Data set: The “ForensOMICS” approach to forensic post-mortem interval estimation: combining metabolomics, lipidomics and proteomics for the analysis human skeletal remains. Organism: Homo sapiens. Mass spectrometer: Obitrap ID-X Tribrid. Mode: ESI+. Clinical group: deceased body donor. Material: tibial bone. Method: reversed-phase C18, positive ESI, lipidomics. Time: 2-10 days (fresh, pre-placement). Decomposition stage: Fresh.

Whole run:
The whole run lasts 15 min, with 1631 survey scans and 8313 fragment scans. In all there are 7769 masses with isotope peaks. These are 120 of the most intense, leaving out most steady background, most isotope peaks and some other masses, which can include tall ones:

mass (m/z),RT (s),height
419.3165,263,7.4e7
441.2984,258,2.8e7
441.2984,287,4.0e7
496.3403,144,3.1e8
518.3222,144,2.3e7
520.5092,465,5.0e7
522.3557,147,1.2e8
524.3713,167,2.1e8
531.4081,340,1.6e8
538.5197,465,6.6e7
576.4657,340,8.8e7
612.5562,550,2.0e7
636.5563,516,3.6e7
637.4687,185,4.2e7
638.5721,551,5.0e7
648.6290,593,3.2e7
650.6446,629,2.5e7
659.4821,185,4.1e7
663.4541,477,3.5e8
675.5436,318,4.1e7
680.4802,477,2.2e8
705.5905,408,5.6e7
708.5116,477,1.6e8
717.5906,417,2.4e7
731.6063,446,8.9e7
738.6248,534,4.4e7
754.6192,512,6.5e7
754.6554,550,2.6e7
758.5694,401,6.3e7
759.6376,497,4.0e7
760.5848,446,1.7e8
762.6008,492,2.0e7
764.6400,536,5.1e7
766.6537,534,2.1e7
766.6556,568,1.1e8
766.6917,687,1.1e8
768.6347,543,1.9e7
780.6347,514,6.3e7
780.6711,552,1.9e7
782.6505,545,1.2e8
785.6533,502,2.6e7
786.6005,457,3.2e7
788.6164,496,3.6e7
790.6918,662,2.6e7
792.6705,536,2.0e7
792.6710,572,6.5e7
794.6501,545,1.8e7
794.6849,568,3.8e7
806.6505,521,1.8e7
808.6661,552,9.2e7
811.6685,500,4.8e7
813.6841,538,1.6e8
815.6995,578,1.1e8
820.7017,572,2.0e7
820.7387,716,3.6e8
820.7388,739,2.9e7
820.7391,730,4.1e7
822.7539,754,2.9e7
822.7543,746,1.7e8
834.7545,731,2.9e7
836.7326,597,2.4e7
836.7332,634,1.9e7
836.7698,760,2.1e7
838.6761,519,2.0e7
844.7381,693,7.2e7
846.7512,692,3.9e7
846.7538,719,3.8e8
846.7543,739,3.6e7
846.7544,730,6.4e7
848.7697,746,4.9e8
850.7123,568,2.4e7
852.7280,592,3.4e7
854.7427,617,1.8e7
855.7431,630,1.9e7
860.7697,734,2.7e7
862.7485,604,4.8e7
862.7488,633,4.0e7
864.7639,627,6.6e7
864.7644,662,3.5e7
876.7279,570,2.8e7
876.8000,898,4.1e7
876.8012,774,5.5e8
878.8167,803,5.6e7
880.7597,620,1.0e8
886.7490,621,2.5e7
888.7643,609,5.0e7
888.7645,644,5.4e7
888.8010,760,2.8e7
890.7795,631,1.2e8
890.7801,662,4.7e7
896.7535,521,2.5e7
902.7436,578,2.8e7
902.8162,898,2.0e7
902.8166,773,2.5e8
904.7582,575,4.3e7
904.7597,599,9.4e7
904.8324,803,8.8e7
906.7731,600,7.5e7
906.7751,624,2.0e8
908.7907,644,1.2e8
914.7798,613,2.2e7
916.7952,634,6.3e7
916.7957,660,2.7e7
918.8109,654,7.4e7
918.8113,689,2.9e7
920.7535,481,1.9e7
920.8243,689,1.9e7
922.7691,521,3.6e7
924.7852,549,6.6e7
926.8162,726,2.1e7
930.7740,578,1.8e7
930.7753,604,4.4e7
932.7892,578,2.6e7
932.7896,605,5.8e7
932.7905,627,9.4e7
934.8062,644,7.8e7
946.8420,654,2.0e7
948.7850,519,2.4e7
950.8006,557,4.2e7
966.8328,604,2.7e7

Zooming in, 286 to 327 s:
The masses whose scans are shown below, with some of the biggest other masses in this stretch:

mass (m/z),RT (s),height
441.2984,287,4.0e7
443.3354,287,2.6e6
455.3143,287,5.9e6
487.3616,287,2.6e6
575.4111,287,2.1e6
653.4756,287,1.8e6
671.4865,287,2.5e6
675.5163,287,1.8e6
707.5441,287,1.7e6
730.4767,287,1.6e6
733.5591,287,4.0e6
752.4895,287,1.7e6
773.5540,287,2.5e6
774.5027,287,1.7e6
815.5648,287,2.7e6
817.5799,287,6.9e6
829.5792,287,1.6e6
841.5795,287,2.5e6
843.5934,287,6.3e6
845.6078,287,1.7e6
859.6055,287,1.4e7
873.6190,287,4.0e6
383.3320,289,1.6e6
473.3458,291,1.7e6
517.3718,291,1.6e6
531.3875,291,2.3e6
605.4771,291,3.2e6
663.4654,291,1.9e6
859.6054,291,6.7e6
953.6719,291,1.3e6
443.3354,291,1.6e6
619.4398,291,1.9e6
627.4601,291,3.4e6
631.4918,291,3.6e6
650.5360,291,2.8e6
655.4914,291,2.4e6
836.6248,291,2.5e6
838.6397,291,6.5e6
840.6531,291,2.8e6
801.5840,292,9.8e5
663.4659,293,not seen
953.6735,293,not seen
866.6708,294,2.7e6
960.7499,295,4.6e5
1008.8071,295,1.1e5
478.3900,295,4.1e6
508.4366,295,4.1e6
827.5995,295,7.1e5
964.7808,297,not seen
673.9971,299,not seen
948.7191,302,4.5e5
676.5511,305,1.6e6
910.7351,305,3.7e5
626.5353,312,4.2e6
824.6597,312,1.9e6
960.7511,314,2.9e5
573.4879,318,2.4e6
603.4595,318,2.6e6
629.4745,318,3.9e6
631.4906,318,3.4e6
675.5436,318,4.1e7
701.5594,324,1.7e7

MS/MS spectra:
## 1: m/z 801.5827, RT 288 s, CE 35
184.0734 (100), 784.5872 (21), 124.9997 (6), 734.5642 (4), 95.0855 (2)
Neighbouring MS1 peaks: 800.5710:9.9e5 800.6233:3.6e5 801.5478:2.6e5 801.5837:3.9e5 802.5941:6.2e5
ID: Tentative composition C44H83NO9P+. Likely class: Glycerophospholipids. What was isolated is the M+1 isotope of that ion. The spectrum may be mixed.

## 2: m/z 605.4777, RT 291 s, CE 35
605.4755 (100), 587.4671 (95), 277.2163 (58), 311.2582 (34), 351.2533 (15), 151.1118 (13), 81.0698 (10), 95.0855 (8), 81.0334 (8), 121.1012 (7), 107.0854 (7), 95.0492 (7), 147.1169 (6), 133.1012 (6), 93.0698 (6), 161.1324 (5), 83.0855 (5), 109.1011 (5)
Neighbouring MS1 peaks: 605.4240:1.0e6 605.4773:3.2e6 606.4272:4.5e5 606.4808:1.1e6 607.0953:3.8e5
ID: Ion formula C37H65O6+; adduct and structure open. Likely class: Glycerolipids.
Annotated peaks: m/z 81.0334 C5H5O+; m/z 81.0698 C6H9+; m/z 83.0855 C6H11+; m/z 93.0698 C7H9+; m/z 95.0492 C6H7O+; m/z 95.0855 C7H11+; m/z 107.0854 C8H11+; m/z 109.1011 C8H13+; m/z 121.1012 C9H13+; m/z 147.1169 C11H15+; m/z 151.1118 C10H15O+; m/z 161.1324 C12H17+; m/z 277.2163 C18H29O2+; m/z 311.2582 C19H35O3+; m/z 351.2533 C21H35O4+; m/z 587.4671 C37H63O5+ loss of H2O; m/z 605.4755 C37H65O6+ (precursor)

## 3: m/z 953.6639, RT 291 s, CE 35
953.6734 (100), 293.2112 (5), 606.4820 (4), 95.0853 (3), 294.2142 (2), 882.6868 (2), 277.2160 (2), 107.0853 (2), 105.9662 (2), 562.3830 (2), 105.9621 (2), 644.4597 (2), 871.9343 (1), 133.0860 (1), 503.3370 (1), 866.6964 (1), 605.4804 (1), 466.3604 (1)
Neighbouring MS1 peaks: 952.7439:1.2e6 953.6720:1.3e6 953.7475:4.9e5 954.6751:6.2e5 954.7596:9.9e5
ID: Low-mass fragments fit 107.0853 C8H11+, 95.0853 C7H11+.

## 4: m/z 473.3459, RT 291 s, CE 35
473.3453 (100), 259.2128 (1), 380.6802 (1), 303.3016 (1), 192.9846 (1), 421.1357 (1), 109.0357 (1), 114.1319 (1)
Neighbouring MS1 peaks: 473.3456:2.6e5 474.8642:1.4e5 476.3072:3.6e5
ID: Tentative composition C24H50NaO7+. Another ion of the same compound would help confirm this.

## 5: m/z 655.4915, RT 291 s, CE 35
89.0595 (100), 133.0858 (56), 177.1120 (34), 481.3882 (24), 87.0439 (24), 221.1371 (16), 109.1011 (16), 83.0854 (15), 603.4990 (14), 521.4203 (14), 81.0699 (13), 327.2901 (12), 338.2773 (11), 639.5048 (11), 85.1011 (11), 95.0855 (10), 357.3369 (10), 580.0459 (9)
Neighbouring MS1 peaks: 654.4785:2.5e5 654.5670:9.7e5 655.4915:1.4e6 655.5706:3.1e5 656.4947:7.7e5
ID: Tentative composition C39H68NaO6+. This scan alone may not settle the call.
Annotated peaks: m/z 81.0699 C6H9+; m/z 83.0854 C6H11+; m/z 85.1011 C6H13+; m/z 87.0439 C4H7O2+; m/z 95.0855 C7H11+; m/z 109.1011 C8H13+; m/z 327.2901 C20H39O3+; m/z 357.3369 C22H45O3+; m/z 481.3882 C29H53O5+ loss of C10H15NaO; m/z 521.4203 C32H57O5+ loss of C7H11NaO; m/z 603.4990 C38H67O5+ loss of CHNaO

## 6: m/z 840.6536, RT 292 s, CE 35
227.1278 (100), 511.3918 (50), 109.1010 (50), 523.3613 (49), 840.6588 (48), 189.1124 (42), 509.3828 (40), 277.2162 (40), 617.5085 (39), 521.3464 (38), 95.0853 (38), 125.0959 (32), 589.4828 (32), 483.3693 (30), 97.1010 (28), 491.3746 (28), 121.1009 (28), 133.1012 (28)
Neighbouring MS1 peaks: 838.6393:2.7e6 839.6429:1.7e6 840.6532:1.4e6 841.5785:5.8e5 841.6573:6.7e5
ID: Low-mass fragments fit 125.0959 C8H13O+, 121.1009 C9H13+, 109.1010 C8H13+, 97.1010 C7H13+, 95.0853 C7H11+.

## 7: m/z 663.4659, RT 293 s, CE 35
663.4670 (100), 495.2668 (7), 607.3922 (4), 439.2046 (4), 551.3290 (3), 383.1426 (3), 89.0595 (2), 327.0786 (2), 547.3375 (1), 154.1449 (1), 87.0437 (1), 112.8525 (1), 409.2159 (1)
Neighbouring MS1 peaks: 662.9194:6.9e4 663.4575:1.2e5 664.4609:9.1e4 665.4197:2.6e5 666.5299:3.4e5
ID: Low-mass fragments fit 89.0595 C4H9O2+, 87.0437 C4H7O2+.

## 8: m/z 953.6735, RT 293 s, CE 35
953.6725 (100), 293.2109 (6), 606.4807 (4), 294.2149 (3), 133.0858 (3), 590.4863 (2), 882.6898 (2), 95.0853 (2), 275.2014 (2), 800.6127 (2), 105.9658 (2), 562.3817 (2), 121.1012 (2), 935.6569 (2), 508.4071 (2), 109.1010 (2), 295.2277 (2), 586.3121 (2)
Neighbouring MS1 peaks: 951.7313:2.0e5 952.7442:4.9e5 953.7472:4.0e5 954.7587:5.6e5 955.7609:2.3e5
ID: Low-mass fragments fit 121.1012 C9H13+, 109.1010 C8H13+, 95.0853 C7H11+.

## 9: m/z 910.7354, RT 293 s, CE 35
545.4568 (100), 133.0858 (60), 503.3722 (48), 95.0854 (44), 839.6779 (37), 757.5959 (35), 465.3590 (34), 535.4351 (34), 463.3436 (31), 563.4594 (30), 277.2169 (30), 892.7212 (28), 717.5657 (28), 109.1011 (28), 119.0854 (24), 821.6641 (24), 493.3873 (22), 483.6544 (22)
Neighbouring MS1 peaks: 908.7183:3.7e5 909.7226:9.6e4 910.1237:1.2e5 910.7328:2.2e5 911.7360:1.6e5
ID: Mass differences fit H2O to 892.7212. Low-mass fragments fit 119.0854 C9H11+, 109.1011 C8H13+, 95.0854 C7H11+.

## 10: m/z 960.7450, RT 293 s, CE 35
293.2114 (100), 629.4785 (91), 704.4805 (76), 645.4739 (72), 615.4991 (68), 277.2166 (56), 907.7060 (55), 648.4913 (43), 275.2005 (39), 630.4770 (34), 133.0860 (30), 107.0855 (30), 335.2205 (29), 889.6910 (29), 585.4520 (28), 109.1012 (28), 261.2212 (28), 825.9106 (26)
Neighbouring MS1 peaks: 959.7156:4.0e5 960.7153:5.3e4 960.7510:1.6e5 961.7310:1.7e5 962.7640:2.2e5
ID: Low-mass fragments fit 109.1012 C8H13+, 107.0855 C8H11+.

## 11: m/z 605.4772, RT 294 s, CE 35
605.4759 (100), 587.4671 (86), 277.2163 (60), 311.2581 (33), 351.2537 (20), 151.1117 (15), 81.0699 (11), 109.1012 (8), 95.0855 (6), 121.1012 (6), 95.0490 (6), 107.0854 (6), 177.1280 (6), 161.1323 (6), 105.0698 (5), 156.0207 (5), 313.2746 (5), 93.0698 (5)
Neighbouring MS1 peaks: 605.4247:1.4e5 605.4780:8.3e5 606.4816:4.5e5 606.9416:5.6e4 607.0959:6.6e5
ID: Ion formula C37H65O6+; adduct and structure open. Likely class: Glycerolipids.
Annotated peaks: m/z 81.0699 C6H9+; m/z 93.0698 C7H9+; m/z 95.0490 C6H7O+; m/z 95.0855 C7H11+; m/z 105.0698 C8H9+; m/z 107.0854 C8H11+; m/z 109.1012 C8H13+; m/z 121.1012 C9H13+; m/z 151.1117 C10H15O+; m/z 161.1323 C12H17+; m/z 177.1280 C12H17O+; m/z 277.2163 C18H29O2+; m/z 311.2581 C19H35O3+; m/z 313.2746 C19H37O3+; m/z 351.2537 C21H35O4+; m/z 587.4671 C37H63O5+ loss of H2O; m/z 605.4759 C37H65O6+ (precursor)

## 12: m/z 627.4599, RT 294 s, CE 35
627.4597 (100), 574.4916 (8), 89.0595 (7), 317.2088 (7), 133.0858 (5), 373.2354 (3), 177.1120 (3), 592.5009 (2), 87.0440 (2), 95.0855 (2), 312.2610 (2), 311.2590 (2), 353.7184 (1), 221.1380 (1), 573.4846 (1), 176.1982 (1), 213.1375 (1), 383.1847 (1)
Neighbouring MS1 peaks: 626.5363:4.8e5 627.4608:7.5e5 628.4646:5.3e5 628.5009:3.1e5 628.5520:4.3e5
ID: Likely formula C37H64O6 ([M+Na]+, ion C37H64NaO6+). Another ion of the same compound would help confirm this.
Annotated peaks: m/z 87.0440 C4H7O2+; m/z 95.0855 C7H11+; m/z 311.2590 C19H35O3+; m/z 317.2088 C18H30NaO3+; m/z 627.4597 C37H64NaO6+ (precursor)

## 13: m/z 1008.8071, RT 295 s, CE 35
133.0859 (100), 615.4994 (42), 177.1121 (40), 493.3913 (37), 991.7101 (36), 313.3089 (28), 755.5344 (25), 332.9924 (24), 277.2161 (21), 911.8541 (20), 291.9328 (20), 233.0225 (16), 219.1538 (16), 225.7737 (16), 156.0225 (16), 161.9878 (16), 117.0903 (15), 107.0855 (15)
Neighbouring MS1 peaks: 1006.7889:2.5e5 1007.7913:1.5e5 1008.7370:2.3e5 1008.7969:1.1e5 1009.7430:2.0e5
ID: Low-mass fragments fit 107.0855 C8H11+.

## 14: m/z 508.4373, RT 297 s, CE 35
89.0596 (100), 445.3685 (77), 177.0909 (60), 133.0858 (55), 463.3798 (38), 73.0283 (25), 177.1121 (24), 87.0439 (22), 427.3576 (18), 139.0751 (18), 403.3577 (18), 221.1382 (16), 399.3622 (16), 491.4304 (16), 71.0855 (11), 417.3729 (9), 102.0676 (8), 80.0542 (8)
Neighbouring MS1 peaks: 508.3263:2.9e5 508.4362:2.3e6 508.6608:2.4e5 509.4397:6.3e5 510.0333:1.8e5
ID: Tentative composition C31H58NO4+. This scan alone may not settle the call.
Annotated peaks: m/z 71.0855 C5H11+; m/z 73.0283 C3H5O2+; m/z 87.0439 C4H7O2+; m/z 139.0751 C8H11O2+; m/z 177.0909 C11H13O2+; m/z 399.3622 C28H47O+; m/z 403.3577 C27H47O2+ loss of C4H11NO2; m/z 417.3729 C28H49O2+ loss of C3H9NO2; m/z 427.3576 C29H47O2+; m/z 445.3685 C29H49O3+; m/z 491.4304 C31H57NO3+•

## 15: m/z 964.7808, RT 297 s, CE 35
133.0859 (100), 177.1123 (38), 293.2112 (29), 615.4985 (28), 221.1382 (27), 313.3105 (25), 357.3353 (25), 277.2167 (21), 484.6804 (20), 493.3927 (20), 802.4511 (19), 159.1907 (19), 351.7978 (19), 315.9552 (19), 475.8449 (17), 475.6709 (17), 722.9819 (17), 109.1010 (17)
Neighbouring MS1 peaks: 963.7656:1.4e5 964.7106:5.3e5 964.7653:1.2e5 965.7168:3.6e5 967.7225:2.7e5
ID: Low-mass fragments fit 109.1010 C8H13+.

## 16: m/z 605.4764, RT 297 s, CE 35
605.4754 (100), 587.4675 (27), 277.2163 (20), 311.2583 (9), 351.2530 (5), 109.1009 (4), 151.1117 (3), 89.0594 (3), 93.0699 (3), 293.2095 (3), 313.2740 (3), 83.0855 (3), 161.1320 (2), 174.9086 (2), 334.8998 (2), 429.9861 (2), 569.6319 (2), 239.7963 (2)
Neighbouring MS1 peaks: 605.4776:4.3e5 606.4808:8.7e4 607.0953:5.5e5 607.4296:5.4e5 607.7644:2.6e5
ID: Comes out with scan 12, and together they fit one molecule, C37H64O6, as [M+Na]+ there and [M+H]+ here. That would make the ion C37H65O6+.
Annotated peaks: m/z 83.0855 C6H11+; m/z 93.0699 C7H9+; m/z 109.1009 C8H13+; m/z 151.1117 C10H15O+; m/z 161.1320 C12H17+; m/z 277.2163 C18H29O2+; m/z 293.2095 C18H29O3+; m/z 311.2583 C19H35O3+; m/z 313.2740 C19H37O3+; m/z 351.2530 C21H35O4+; m/z 587.4675 C37H63O5+ loss of H2O; m/z 605.4754 C37H65O6+ (precursor)

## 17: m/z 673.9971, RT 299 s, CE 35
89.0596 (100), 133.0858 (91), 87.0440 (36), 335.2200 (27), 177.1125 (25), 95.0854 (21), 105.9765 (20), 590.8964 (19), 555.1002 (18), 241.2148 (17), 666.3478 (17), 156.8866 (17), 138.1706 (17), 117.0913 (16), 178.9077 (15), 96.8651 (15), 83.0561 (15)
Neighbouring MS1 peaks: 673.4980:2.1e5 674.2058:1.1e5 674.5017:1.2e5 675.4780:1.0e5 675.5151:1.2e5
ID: Low-mass fragments fit 117.0913 C6H13O2+, 95.0854 C7H11+, 89.0596 C4H9O2+, 87.0440 C4H7O2+.

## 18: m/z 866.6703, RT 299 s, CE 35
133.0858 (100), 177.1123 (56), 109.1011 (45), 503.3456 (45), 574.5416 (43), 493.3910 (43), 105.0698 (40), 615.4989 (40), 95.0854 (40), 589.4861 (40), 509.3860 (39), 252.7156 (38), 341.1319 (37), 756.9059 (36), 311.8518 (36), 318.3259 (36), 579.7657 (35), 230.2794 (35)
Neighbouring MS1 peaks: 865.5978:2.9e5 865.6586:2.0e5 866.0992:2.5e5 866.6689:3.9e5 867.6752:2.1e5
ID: Low-mass fragments fit 109.1011 C8H13+, 105.0698 C8H9+, 95.0854 C7H11+.

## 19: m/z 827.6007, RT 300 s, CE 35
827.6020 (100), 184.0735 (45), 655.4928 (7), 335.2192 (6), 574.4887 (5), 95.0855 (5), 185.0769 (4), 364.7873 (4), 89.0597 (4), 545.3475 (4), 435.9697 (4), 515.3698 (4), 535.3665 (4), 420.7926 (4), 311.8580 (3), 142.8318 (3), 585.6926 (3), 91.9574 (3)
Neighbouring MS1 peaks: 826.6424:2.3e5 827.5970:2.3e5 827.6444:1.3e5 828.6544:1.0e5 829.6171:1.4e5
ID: Low-mass fragments fit 95.0855 C7H11+, 89.0597 C4H9O2+.

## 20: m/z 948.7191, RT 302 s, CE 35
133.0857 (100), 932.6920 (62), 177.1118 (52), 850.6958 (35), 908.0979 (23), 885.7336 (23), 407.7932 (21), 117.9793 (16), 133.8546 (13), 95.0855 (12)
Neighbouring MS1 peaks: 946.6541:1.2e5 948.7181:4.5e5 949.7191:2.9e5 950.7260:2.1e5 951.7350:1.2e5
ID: Low-mass fragments fit 95.0855 C7H11+.

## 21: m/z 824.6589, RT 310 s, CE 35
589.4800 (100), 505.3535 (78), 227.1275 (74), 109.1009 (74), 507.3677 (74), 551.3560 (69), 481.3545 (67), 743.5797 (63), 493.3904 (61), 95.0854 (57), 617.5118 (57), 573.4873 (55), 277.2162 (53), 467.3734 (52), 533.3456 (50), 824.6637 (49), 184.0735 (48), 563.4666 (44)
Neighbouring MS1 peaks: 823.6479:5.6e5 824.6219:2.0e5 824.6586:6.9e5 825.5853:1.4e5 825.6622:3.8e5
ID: Low-mass fragments fit 109.1009 C8H13+, 95.0854 C7H11+.

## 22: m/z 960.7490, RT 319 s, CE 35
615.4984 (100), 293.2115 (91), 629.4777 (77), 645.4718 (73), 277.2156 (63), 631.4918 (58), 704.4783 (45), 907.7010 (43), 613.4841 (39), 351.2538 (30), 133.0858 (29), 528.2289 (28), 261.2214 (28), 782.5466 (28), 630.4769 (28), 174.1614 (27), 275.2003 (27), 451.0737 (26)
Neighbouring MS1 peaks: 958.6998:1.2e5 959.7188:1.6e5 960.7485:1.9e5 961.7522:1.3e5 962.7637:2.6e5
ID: Unassigned.

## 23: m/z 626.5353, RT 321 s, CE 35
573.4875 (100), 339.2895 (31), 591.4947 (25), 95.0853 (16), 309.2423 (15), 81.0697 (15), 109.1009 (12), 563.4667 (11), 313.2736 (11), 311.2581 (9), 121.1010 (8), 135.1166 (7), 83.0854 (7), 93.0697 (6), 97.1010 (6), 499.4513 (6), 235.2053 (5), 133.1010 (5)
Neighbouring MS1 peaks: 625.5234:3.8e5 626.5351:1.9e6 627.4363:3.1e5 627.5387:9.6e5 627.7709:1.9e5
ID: Likely formula C37H68O6 ([M+NH4]+, ion C37H72NO6+).
Annotated peaks: m/z 81.0697 C6H9+; m/z 83.0854 C6H11+; m/z 93.0697 C7H9+; m/z 95.0853 C7H11+; m/z 97.1010 C7H13+; m/z 109.1009 C8H13+; m/z 121.1010 C9H13+; m/z 135.1166 C10H15+; m/z 235.2053 C16H27O+; m/z 309.2423 C19H33O3+; m/z 311.2581 C19H35O3+; m/z 313.2736 C19H37O3+; m/z 339.2895 C21H39O3+; m/z 499.4513 C34H59O2+; m/z 563.4667 C35H63O5+; m/z 573.4875 C37H65O4+ loss of 2 H2O + NH3; m/z 591.4947 C37H67O5+ loss of H2O + NH3

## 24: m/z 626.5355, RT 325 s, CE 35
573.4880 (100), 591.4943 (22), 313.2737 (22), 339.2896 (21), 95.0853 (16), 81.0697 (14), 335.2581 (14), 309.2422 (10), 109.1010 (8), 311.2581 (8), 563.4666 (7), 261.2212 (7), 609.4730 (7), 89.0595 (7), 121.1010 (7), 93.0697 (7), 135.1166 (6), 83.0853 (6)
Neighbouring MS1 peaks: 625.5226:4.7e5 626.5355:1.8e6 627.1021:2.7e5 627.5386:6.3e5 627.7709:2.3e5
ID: Likely formula C37H68O6 ([M+NH4]+, ion C37H72NO6+).
Annotated peaks: m/z 81.0697 C6H9+; m/z 83.0853 C6H11+; m/z 93.0697 C7H9+; m/z 95.0853 C7H11+; m/z 109.1010 C8H13+; m/z 121.1010 C9H13+; m/z 135.1166 C10H15+; m/z 261.2212 C18H29O+; m/z 309.2422 C19H33O3+; m/z 311.2581 C19H35O3+; m/z 313.2737 C19H37O3+; m/z 335.2581 C21H35O3+; m/z 339.2896 C21H39O3+; m/z 563.4666 C35H63O5+; m/z 573.4880 C37H65O4+ loss of 2 H2O + NH3

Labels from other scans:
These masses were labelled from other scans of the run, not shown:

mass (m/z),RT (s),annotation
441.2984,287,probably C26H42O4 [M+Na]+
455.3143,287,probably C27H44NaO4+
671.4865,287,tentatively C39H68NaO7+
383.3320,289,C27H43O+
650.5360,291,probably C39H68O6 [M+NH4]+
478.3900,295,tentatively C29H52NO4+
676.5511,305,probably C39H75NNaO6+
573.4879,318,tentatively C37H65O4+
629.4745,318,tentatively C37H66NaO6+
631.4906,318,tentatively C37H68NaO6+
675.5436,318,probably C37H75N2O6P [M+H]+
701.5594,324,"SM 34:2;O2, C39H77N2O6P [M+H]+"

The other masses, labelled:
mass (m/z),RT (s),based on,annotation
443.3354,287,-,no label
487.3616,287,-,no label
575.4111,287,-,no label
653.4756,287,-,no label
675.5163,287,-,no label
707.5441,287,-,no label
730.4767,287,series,"likely an ethoxylated polymer, one of a series with steps of C2H4O"
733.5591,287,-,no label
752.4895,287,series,"likely an ethoxylated polymer, one of a series with steps of C2H4O"
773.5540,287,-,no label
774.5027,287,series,"likely an ethoxylated polymer, one of a series with steps of C2H4O"
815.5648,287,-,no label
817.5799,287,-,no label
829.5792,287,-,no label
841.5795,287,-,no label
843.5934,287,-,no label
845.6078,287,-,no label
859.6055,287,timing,probably [2M+Na]+ of the molecule that gives 441.2984 (C26H42O4)
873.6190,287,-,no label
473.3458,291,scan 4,tentatively C24H50NaO7+
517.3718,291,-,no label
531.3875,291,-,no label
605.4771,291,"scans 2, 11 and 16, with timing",probably [M+H]+ of the molecule that gives 627.4601 (C37H64O6)
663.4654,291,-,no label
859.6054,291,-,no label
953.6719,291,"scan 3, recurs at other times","no label (perhaps background, or a peak's tail)"
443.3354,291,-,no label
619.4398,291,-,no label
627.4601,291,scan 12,probably C37H64O6 [M+Na]+
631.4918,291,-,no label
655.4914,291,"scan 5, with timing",probably [M+Na]+ of the molecule that gives 650.5360 (C39H68O6)
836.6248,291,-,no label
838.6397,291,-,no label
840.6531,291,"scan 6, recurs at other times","no label (perhaps background, or a peak's tail)"
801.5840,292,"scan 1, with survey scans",probably an isotope peak of 800.5746
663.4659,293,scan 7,no label
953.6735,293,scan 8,no label
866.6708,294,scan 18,no label
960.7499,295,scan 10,no label
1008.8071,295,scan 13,no label
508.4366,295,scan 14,tentatively C31H58NO4+
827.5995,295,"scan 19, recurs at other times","no label (perhaps background, or a peak's tail)"
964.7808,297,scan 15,no label
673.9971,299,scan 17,no label
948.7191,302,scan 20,no label
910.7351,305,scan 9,no label
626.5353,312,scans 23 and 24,probably C37H68O6 [M+NH4]+
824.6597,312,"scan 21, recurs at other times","no label (perhaps background, or a peak's tail)"
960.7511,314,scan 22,no label
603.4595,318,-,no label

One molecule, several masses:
- At 287 s, 2 masses probably come from one molecule, C26H42O4: 441.2984 [M+Na]+ and 859.6055 [2M+Na]+.
- At 291 s, 2 masses probably come from one molecule, C37H64O6: 627.4601 [M+Na]+ and 605.4771 [M+H]+.
- At 291 s, 2 masses probably come from one molecule, C39H68O6: 650.5360 [M+NH4]+ and 655.4914 [M+Na]+.